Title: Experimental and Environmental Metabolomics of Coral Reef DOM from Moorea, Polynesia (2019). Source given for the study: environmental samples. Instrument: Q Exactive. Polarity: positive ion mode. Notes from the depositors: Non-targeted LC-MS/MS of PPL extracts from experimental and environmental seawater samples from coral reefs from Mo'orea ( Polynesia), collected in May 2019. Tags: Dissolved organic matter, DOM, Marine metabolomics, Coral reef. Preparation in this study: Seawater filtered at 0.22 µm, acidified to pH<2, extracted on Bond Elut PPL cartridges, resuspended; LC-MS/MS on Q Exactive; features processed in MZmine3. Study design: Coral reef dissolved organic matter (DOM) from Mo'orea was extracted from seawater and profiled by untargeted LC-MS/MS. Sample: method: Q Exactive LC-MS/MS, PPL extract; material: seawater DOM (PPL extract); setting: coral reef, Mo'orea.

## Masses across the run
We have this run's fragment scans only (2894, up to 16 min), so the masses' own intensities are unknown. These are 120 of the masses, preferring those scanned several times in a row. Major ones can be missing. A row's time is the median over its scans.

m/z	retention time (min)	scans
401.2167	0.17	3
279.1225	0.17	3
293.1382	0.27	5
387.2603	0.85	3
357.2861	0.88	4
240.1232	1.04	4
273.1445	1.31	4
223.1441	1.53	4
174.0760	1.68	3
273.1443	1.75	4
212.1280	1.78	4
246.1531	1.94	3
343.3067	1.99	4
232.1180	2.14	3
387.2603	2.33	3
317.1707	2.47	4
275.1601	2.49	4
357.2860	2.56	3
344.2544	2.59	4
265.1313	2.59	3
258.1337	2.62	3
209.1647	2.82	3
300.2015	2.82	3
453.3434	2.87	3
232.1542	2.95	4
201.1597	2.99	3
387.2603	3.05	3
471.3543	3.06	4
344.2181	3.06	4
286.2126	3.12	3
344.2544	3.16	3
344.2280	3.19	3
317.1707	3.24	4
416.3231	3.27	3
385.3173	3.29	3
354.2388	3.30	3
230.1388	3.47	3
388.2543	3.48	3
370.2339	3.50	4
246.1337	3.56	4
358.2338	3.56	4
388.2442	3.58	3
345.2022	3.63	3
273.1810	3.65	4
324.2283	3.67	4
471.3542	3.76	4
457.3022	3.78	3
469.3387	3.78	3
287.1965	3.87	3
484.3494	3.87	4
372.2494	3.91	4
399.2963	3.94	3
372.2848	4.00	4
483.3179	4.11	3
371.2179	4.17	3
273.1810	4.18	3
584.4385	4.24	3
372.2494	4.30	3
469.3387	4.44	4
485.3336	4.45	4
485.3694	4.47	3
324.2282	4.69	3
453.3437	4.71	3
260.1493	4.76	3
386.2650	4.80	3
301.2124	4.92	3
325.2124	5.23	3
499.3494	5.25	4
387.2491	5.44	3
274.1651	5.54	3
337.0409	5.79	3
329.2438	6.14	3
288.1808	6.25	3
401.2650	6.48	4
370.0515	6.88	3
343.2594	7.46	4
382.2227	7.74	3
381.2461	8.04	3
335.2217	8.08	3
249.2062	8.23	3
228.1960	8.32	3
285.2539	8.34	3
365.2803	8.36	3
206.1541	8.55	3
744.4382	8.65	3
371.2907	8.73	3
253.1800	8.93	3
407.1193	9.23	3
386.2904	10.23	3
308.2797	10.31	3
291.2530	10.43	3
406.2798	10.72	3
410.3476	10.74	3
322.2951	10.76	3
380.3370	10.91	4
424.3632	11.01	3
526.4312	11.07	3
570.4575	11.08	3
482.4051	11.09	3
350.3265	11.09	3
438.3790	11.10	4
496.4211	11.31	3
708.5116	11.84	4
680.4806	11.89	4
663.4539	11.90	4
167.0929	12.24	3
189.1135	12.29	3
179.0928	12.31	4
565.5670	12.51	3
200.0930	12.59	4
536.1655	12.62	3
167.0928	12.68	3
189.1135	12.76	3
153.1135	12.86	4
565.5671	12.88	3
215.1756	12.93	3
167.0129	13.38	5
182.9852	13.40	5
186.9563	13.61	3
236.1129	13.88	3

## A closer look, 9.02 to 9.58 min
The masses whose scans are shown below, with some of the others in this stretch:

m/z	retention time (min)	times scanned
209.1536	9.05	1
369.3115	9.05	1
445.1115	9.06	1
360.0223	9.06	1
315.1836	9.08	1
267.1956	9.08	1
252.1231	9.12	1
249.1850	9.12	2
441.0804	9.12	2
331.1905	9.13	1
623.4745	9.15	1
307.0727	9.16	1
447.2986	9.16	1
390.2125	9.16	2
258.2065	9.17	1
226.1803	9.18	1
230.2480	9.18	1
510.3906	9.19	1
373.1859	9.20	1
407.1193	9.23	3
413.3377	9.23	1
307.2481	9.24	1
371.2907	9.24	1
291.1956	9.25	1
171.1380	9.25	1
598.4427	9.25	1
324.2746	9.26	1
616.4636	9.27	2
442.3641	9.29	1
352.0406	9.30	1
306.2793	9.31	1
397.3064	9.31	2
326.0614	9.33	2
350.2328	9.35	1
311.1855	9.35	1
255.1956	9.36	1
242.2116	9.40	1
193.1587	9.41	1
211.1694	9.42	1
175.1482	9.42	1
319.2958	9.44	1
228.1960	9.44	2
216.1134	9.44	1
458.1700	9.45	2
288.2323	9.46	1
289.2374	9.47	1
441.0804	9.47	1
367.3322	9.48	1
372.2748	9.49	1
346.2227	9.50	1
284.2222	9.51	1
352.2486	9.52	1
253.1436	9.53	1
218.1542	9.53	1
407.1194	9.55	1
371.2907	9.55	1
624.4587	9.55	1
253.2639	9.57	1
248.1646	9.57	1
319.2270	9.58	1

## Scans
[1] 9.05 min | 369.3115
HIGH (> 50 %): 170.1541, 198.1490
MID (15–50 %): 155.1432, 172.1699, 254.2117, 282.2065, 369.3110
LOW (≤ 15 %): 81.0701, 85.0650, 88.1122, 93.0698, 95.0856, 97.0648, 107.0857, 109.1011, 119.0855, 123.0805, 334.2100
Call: Candidate ion formulas, none certain: C21H41N2O3+ 0.77. Assuming C21H41N2O3+: peaks explained: 282.2065 C16H28NO3+, 254.2117 C15H28NO2+, 198.1490 C11H20NO2+, 172.1699 C10H22NO+, 170.1541 C10H20NO+, 155.1432 C10H19O+, 123.0805 C8H11O+, 119.0855 C9H11+, 109.1011 C8H13+, 107.0857 C8H11+, 97.0648 C6H9O+, 95.0856 C7H11+, 93.0698 C7H9+, 88.1122 C5H14N+, 85.0650 C5H9O+, 81.0701 C6H9+.

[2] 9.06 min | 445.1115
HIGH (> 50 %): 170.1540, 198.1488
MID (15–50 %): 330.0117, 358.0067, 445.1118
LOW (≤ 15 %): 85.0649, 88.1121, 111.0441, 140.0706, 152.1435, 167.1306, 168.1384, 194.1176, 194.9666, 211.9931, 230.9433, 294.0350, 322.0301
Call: By mass alone: 170.1540 C10H20NO+, 168.1384 C10H18NO+, 140.0706 C7H10NO2+, 88.1121 C5H14N+, 85.0649 C5H9O+.

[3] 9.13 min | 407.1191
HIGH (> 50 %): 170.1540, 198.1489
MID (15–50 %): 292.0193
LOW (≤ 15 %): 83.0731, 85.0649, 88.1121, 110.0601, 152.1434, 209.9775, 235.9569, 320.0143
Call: Candidate ion formulas, none certain: C20H24ClN2O3S+ 0.55. The first would be C20H23ClN2O3S as [M+H]+. Assuming C20H24ClN2O3S+: assigned ions: 320.0143 C15H11ClNO3S+, 292.0193 C14H11ClNO2S+, 209.9775 C9H5ClNOS+, 198.1489 C11H20NO2+, 170.1540 C10H20NO+, 88.1121 C5H14N+.

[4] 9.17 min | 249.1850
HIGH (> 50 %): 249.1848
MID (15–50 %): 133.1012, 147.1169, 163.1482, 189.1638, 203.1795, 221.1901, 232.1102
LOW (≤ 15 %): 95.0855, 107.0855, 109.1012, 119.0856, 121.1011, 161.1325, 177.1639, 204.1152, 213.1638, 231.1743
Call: Ion formula C16H25O2+; adduct and structure open.
Annotated peaks: 249.1848 C16H25O2+ precursor; 231.1743 C16H23O+; 221.1901 C15H25O+; 213.1638 C16H21+; 203.1795 C15H23+; 189.1638 C14H21+; 177.1639 C13H21+; 163.1482 C12H19+; 161.1325 C12H17+; 147.1169 C11H15+; 133.1012 C10H13+; 121.1011 C9H13+; 119.0856 C9H11+; 109.1012 C8H13+; 107.0855 C8H11+; 95.0855 C7H11+

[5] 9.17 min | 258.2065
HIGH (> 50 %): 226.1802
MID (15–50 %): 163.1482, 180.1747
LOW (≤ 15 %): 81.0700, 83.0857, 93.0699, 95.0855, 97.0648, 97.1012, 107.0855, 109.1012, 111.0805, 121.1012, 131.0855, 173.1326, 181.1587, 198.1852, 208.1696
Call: Ion C14H28NO3+, likely [M+H]+ of C14H27NO3; structure open.
Candidates for C14H27NO3 [M+H]+, with the chance of each: COC(=O)CCCCCCCCCCCC(N)=O (in silico): 0.09; 14-amino-14-oxotetradecanoic acid, NC(=O)CCCCCCCCCCCCC(=O)O (in silico): 0.03; other: 0.88
Annotated peaks: 226.1802 C13H24NO2+; 208.1696 C13H22NO+; 198.1852 C12H24NO+; 181.1587 C12H21O+; 180.1747 C12H22N+; 173.1326 C13H17+; 163.1482 C12H19+; 121.1012 C9H13+; 107.0855 C8H11+; 97.1012 C7H13+; 95.0855 C7H11+; 83.0857 C6H11+; 81.0700 C6H9+

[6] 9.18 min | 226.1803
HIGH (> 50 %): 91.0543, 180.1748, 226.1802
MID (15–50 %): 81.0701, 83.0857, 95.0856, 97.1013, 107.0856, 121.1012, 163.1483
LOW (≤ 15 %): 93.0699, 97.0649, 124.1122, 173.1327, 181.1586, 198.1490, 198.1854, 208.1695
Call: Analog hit: Brassylic acid | O=C(O)CCCCCCCCCCCC(=O)O | [M+H-H2O]+ | delta -0.9840 | +HN -O. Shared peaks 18, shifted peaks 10. That gives C13H24NO2+. Treat the relationship as a lead only.
Annotated peaks: 226.1802 C13H24NO2+ precursor; 208.1695 C13H22NO+; 181.1586 C12H21O+; 180.1748 C12H22N+; 173.1327 C13H17+; 163.1483 C12H19+; 124.1122 C8H14N+; 121.1012 C9H13+; 107.0856 C8H11+; 97.1013 C7H13+; 97.0649 C6H9O+; 95.0856 C7H11+; 93.0699 C7H9+; 91.0543 C7H7+; 83.0857 C6H11+; 81.0701 C6H9+

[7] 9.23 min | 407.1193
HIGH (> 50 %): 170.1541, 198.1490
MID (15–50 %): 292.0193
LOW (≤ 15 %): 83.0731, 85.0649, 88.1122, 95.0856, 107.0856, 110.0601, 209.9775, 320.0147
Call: By mass alone: 170.1541 C10H20NO+, 88.1122 C5H14N+. Candidate ion formulas, none certain: C20H24ClN2O3S+ 0.42.

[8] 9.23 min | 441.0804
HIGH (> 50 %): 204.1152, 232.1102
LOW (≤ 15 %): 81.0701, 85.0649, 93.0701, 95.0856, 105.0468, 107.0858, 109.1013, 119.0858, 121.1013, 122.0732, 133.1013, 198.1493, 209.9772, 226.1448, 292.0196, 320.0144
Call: Candidate ion formulas, none certain: C20H23Cl2N2O3S+ 0.11.

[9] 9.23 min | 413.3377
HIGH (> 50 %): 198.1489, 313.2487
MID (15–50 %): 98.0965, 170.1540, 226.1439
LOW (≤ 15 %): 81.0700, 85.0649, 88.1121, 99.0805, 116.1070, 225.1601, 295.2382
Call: Ion formula C23H45N2O4+; adduct and structure open.
Annotated peaks: 313.2487 C17H33N2O3+; 295.2382 C17H31N2O2+; 226.1439 C12H20NO3+; 198.1489 C11H20NO2+; 170.1540 C10H20NO+; 116.1070 C6H14NO+; 98.0965 C6H12N+; 81.0700 C6H9+

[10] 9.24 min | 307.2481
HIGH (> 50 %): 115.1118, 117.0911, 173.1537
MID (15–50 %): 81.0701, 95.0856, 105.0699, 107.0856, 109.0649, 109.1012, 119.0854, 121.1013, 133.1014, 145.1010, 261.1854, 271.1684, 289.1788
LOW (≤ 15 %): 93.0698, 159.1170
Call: Ion C16H35O5+, likely [M+H]+ of C16H34O5; structure open.
Candidates for C16H34O5 [M+H]+, with the chance of each: CCCCOCC(C)OCC(C)OCC(C)OCC(C)O: 0.23; 2-[2-[2-(2-butoxypropoxy)propoxy]propoxy]propan-1-ol, CCCCOC(C)COC(C)COC(C)COC(C)CO: 0.07; other: 0.70
Annotated peaks: 173.1537 C10H21O2+; 159.1170 C12H15+; 145.1010 C11H13+; 133.1014 C10H13+; 121.1013 C9H13+; 119.0854 C9H11+; 117.0911 C6H13O2+; 115.1118 C7H15O+; 109.1012 C8H13+; 109.0649 C7H9O+; 107.0856 C8H11+; 105.0699 C8H9+; 95.0856 C7H11+; 93.0698 C7H9+; 81.0701 C6H9+

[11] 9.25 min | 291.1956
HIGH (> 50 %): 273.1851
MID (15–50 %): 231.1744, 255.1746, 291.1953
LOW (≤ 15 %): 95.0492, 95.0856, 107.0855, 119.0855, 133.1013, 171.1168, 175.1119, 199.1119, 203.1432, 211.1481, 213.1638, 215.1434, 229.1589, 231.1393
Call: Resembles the [M+H]+ spectrum of androstanedione (CC12CCC3C(CCC4CC(=O)CCC43C)C1CCC2=O, m/z 289.2162); the precursor differs by +O -CH2. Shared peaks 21, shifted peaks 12. Formula C18H26O3, [M+H]+. The link is tentative.
Annotated peaks: 291.1953 C18H27O3+ precursor; 273.1851 C18H25O2+; 255.1746 C18H23O+; 231.1744 C16H23O+; 229.1589 C16H21O+; 215.1434 C15H19O+; 213.1638 C16H21+; 211.1481 C16H19+; 203.1432 C14H19O+; 175.1119 C12H15O+; 171.1168 C13H15+; 133.1013 C10H13+; 119.0855 C9H11+; 107.0855 C8H11+; 95.0856 C7H11+; 95.0492 C6H7O+

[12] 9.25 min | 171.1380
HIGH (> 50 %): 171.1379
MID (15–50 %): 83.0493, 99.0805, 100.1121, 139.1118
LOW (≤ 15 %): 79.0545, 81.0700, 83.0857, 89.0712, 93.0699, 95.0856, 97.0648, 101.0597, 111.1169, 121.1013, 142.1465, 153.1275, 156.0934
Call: Ion C10H19O2+, likely [M+H]+ of C10H18O2; structure open.
Annotated peaks: 171.1379 C10H19O2+ precursor; 153.1275 C10H17O+; 139.1118 C9H15O+; 121.1013 C9H13+; 111.1169 C8H15+; 101.0597 C5H9O2+; 99.0805 C6H11O+; 97.0648 C6H9O+; 95.0856 C7H11+; 93.0699 C7H9+; 83.0857 C6H11+; 83.0493 C5H7O+; 81.0700 C6H9+; 79.0545 C6H7+

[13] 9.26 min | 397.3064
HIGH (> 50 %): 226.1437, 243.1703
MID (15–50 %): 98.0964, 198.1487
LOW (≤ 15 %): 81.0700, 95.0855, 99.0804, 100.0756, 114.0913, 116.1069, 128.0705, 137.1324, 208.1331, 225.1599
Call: Ion C22H41N2O4+, likely [M+H]+ of C22H40N2O4; structure open.
Annotated peaks: 243.1703 C12H23N2O3+; 226.1437 C12H20NO3+; 225.1599 C12H21N2O2+; 198.1487 C11H20NO2+; 137.1324 C10H17+; 116.1069 C6H14NO+; 98.0964 C6H12N+; 81.0700 C6H9+

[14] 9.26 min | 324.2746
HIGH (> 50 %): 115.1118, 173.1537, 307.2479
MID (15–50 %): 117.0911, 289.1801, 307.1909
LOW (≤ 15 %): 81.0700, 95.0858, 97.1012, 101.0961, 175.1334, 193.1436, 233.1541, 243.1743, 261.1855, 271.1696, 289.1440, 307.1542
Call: Elutes with scan 10, and together they fit one molecule, C16H34O5, as [M+H]+ there and [M+NH4]+ here. So this ion is probably C16H38NO5+.
Candidates for C16H34O5 [M+NH4]+, with the chance of each: CCCCOCC(C)OCC(C)OCC(C)OCC(C)O: 0.45; 3-[3-[3-(3-butoxypropoxy)propoxy]propoxy]propan-1-ol, CCCCOCCCOCCCOCCCOCCCO: 0.16; 2-[2-[2-(2-butoxypropoxy)propoxy]propoxy]propan-1-ol, CCCCOC(C)COC(C)COC(C)COC(C)CO: 0.04; other: 0.35
Annotated peaks: 307.2479 C16H35O5+; 175.1334 C9H19O3+; 173.1537 C10H21O2+; 117.0911 C6H13O2+; 115.1118 C7H15O+; 101.0961 C6H13O+; 97.1012 C7H13+

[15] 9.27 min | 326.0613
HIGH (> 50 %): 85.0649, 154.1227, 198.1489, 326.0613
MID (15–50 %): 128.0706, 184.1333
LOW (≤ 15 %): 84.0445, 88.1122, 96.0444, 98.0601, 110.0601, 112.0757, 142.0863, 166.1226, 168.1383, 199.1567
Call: By mass alone: 98.0601 C5H8NO+, 96.0444 C5H6NO+, 88.1122 C5H14N+, 85.0649 C5H9O+.

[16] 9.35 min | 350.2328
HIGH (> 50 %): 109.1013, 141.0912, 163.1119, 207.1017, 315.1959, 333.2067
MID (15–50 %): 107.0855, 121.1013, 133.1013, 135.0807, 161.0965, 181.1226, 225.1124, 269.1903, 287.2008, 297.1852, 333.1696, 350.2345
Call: Ion C20H32NO4+, likely [M+NH4]+ of C20H28O4; structure open.
Annotated peaks: 350.2345 C20H32NO4+ precursor; 333.2067 C20H29O4+; 315.1959 C20H27O3+; 297.1852 C20H25O2+; 287.2008 C19H27O2+; 269.1903 C19H25O+; 225.1124 C12H17O4+; 207.1017 C12H15O3+; 181.1226 C11H17O2+; 163.1119 C11H15O+; 161.0965 C11H13O+; 141.0912 C8H13O2+; 135.0807 C9H11O+; 133.1013 C10H13+; 121.1013 C9H13+; 109.1013 C8H13+; 107.0855 C8H11+

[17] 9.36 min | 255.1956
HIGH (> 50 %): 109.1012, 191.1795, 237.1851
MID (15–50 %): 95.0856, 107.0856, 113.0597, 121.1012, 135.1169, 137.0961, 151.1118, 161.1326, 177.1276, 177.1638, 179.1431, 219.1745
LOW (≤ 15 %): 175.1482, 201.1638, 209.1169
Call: Ion formula C15H27O3+; adduct and structure open.
Annotated peaks: 237.1851 C15H25O2+; 219.1745 C15H23O+; 201.1638 C15H21+; 191.1795 C14H23+; 179.1431 C12H19O+; 177.1638 C13H21+; 177.1276 C12H17O+; 175.1482 C13H19+; 161.1326 C12H17+; 151.1118 C10H15O+; 137.0961 C9H13O+; 135.1169 C10H15+; 121.1012 C9H13+; 113.0597 C6H9O2+; 109.1012 C8H13+; 107.0856 C8H11+; 95.0856 C7H11+

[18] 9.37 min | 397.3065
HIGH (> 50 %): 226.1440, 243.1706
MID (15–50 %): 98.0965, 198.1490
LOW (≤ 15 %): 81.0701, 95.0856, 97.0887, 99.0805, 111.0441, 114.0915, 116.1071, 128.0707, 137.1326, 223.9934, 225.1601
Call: Ion C22H41N2O4+, likely [M+H]+ of C22H40N2O4; structure open.
Annotated peaks: 243.1706 C12H23N2O3+; 226.1440 C12H20NO3+; 225.1601 C12H21N2O2+; 198.1490 C11H20NO2+; 137.1326 C10H17+; 116.1071 C6H14NO+; 98.0965 C6H12N+; 81.0701 C6H9+

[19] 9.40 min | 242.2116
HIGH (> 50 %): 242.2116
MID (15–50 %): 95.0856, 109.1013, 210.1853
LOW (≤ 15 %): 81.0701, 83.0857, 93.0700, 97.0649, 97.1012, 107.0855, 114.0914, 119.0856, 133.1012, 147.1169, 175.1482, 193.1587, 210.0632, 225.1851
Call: Ion formula C14H28NO2+; adduct and structure open.
Annotated peaks: 242.2116 C14H28NO2+ precursor; 225.1851 C14H25O2+; 210.1853 C13H24NO+; 193.1587 C13H21O+; 175.1482 C13H19+; 147.1169 C11H15+; 133.1012 C10H13+; 119.0856 C9H11+; 114.0914 C6H12NO+; 109.1013 C8H13+; 107.0855 C8H11+; 97.1012 C7H13+; 97.0649 C6H9O+; 95.0856 C7H11+; 93.0700 C7H9+; 83.0857 C6H11+; 81.0701 C6H9+

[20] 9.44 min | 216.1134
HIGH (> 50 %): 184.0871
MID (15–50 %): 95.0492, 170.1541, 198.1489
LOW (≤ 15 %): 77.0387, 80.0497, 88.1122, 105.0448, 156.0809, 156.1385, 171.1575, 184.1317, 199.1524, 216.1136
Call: Best ion formula, uncertain: C12H14N3O+.
Annotated peaks: 216.1136 C12H14N3O+ precursor; 184.0871 C11H10N3+; 105.0448 C6H5N2+; 95.0492 C6H7O+

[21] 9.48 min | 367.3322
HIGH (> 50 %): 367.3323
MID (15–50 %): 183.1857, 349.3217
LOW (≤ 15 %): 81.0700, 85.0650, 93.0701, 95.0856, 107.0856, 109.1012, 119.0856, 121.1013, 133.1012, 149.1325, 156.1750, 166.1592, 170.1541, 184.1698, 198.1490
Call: Best ion formula, uncertain: C22H43N2O2+.
Annotated peaks: 367.3323 C22H43N2O2+ precursor; 349.3217 C22H41N2O+; 198.1490 C11H20NO2+; 184.1698 C11H22NO+; 183.1857 C11H23N2+; 170.1541 C10H20NO+; 166.1592 C11H20N+; 156.1750 C10H22N+; 149.1325 C11H17+; 133.1012 C10H13+; 121.1013 C9H13+; 119.0856 C9H11+; 109.1012 C8H13+; 107.0856 C8H11+; 95.0856 C7H11+; 93.0701 C7H9+; 85.0650 C5H9O+; 81.0700 C6H9+

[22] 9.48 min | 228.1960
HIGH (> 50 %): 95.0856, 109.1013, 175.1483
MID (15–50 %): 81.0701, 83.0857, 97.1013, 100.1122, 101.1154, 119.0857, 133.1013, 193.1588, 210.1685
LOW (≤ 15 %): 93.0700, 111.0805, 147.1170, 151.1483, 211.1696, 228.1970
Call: Ion formula C13H26NO2+; adduct and structure open.
Annotated peaks: 228.1970 C13H26NO2+ precursor; 211.1696 C13H23O2+; 193.1588 C13H21O+; 175.1483 C13H19+; 151.1483 C11H19+; 147.1170 C11H15+; 133.1013 C10H13+; 119.0857 C9H11+; 111.0805 C7H11O+; 109.1013 C8H13+; 100.1122 C6H14N+; 97.1013 C7H13+; 95.0856 C7H11+; 93.0700 C7H9+; 83.0857 C6H11+; 81.0701 C6H9+

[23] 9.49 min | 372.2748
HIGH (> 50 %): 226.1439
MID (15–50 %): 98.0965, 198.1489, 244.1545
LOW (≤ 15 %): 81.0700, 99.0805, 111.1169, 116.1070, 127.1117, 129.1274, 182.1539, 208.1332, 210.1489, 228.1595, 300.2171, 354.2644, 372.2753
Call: Ion formula C20H38NO5+; adduct and structure open.
Annotated peaks: 372.2753 C20H38NO5+ precursor; 300.2171 C16H30NO4+; 244.1545 C12H22NO4+; 228.1595 C12H22NO3+; 226.1439 C12H20NO3+; 210.1489 C12H20NO2+; 198.1489 C11H20NO2+; 116.1070 C6H14NO+; 111.1169 C8H15+; 99.0805 C6H11O+; 98.0965 C6H12N+; 81.0700 C6H9+

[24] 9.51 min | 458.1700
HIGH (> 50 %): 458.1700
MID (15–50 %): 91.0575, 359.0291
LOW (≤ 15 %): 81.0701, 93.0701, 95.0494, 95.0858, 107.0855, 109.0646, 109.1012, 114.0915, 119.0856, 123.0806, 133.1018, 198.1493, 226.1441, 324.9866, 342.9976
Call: Reads as siloxane background ion. A better scan would help confirm this.

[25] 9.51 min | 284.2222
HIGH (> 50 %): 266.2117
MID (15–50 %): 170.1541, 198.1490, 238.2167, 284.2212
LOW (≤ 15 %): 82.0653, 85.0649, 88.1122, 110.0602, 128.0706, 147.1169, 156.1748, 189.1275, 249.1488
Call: Likely 6-[cyclopentyl(3-methylbutyl)amino]-6-oxohexanoic acid, CC(C)CCN(C(=O)CCCCC(=O)O)C1CCCC1 (C16H29NO3, [M+H]+).
Candidates for C16H29NO3 [M+H]+, with the chance of each: 6-[cyclopentyl(3-methylbutyl)amino]-6-oxohexanoic acid, CC(C)CCN(C(=O)CCCCC(=O)O)C1CCCC1: 0.74; other: 0.26
Annotated peaks: 284.2212 C16H30NO3+ precursor; 266.2117 C16H28NO2+; 238.2167 C15H28NO+; 198.1490 C11H20NO2+; 170.1541 C10H20NO+; 156.1748 C10H22N+; 110.0602 C6H8NO+; 88.1122 C5H14N+

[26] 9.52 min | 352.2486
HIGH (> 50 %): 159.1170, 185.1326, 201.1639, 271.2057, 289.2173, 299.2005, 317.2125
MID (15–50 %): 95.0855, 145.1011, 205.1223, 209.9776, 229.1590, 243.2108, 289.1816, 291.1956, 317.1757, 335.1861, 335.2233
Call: Ion C20H34NO4+, likely [M+NH4]+ of C20H30O4; structure open.
Annotated peaks: 299.2005 C20H27O2+; 291.1956 C18H27O3+; 289.2173 C19H29O2+; 271.2057 C19H27O+; 243.2108 C18H27+; 205.1223 C13H17O2+; 201.1639 C15H21+; 185.1326 C14H17+; 159.1170 C12H15+; 145.1011 C11H13+; 95.0855 C7H11+

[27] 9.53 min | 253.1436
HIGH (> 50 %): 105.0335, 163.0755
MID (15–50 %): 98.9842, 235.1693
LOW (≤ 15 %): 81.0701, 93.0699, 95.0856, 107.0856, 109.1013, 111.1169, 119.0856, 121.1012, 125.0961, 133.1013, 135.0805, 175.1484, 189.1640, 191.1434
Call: Ion C14H21O4+, likely [M+H]+ of C14H20O4; structure open.
Annotated peaks: 191.1434 C13H19O+; 175.1484 C13H19+; 163.0755 C10H11O2+; 135.0805 C9H11O+; 133.1013 C10H13+; 125.0961 C8H13O+; 121.1012 C9H13+; 119.0856 C9H11+; 111.1169 C8H15+; 109.1013 C8H13+; 107.0856 C8H11+; 105.0335 C7H5O+; 95.0856 C7H11+; 93.0699 C7H9+; 81.0701 C6H9+

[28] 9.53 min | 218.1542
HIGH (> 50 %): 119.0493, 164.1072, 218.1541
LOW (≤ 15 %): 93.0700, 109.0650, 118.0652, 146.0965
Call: Ion C14H20NO+, likely [M+H]+ of C14H19NO; structure open.
Annotated peaks: 218.1541 C14H20NO+ precursor; 164.1072 C10H14NO+; 146.0965 C10H12N+; 119.0493 C8H7O+; 118.0652 C8H8N+

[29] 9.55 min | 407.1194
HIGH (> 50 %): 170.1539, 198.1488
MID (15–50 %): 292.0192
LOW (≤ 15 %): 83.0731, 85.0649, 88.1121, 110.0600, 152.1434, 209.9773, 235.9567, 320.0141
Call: Candidate ion formulas, none certain: C20H24ClN2O3S+ 0.56. The first would be C20H23ClN2O3S as [M+H]+. Assuming C20H24ClN2O3S+: assigned product ions: 320.0141 C15H11ClNO3S+, 292.0192 C14H11ClNO2S+, 209.9773 C9H5ClNOS+, 198.1488 C11H20NO2+, 170.1539 C10H20NO+, 88.1121 C5H14N+.

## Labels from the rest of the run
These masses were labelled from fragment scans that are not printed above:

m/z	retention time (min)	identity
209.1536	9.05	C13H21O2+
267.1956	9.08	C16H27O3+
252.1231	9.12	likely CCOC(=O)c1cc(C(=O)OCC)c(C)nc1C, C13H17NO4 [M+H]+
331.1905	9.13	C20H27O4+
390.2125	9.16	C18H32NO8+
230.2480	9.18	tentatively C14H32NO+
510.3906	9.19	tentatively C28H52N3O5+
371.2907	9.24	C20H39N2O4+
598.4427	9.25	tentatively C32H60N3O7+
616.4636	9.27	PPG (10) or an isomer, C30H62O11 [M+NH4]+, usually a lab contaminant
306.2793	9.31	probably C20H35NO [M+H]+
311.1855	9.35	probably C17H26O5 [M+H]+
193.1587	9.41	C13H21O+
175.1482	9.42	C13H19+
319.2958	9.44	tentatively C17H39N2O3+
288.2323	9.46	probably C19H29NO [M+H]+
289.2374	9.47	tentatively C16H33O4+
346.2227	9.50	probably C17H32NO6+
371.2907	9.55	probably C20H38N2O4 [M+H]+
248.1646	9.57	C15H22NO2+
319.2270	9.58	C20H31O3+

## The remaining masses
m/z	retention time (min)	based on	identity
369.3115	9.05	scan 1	unknown
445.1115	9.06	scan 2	unknown
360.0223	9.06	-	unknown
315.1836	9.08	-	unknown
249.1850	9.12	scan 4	C16H25O2+
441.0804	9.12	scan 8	unknown
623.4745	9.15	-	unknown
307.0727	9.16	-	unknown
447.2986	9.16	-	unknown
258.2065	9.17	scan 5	probably C14H27NO3 [M+H]+
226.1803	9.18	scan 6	C13H24NO2+
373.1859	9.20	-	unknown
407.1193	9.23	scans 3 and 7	unknown
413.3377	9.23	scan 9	C23H45N2O4+
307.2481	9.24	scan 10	probably C16H34O5 [M+H]+
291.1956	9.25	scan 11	probably C18H26O3 [M+H]+
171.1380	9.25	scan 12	probably C10H18O2 [M+H]+
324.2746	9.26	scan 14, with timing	probably [M+NH4]+ of the molecule that gives 307.2481 (C16H34O5)
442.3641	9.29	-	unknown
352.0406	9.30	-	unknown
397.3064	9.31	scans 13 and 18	probably C22H40N2O4 [M+H]+
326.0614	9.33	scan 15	unknown
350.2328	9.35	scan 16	probably C20H28O4 [M+NH4]+
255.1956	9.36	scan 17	C15H27O3+
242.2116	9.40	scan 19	C14H28NO2+
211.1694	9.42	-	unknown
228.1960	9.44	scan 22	C13H26NO2+
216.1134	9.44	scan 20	tentatively C12H14N3O+
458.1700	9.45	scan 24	probably a siloxane background ion
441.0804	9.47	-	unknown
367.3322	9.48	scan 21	tentatively C22H43N2O2+
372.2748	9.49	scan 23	C20H38NO5+
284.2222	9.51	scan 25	likely 6-[cyclopentyl(3-methylbutyl)amino]-6-oxohexanoic acid, C16H29NO3 [M+H]+
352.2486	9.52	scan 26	probably C20H30O4 [M+NH4]+
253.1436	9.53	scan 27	probably C14H20O4 [M+H]+
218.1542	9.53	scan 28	probably C14H19NO [M+H]+
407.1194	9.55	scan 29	unknown
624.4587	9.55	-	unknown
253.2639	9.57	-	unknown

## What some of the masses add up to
- At 9.24 min, 2 masses probably come from one molecule, C16H34O5: 307.2481 [M+H]+ and 324.2746 [M+NH4]+.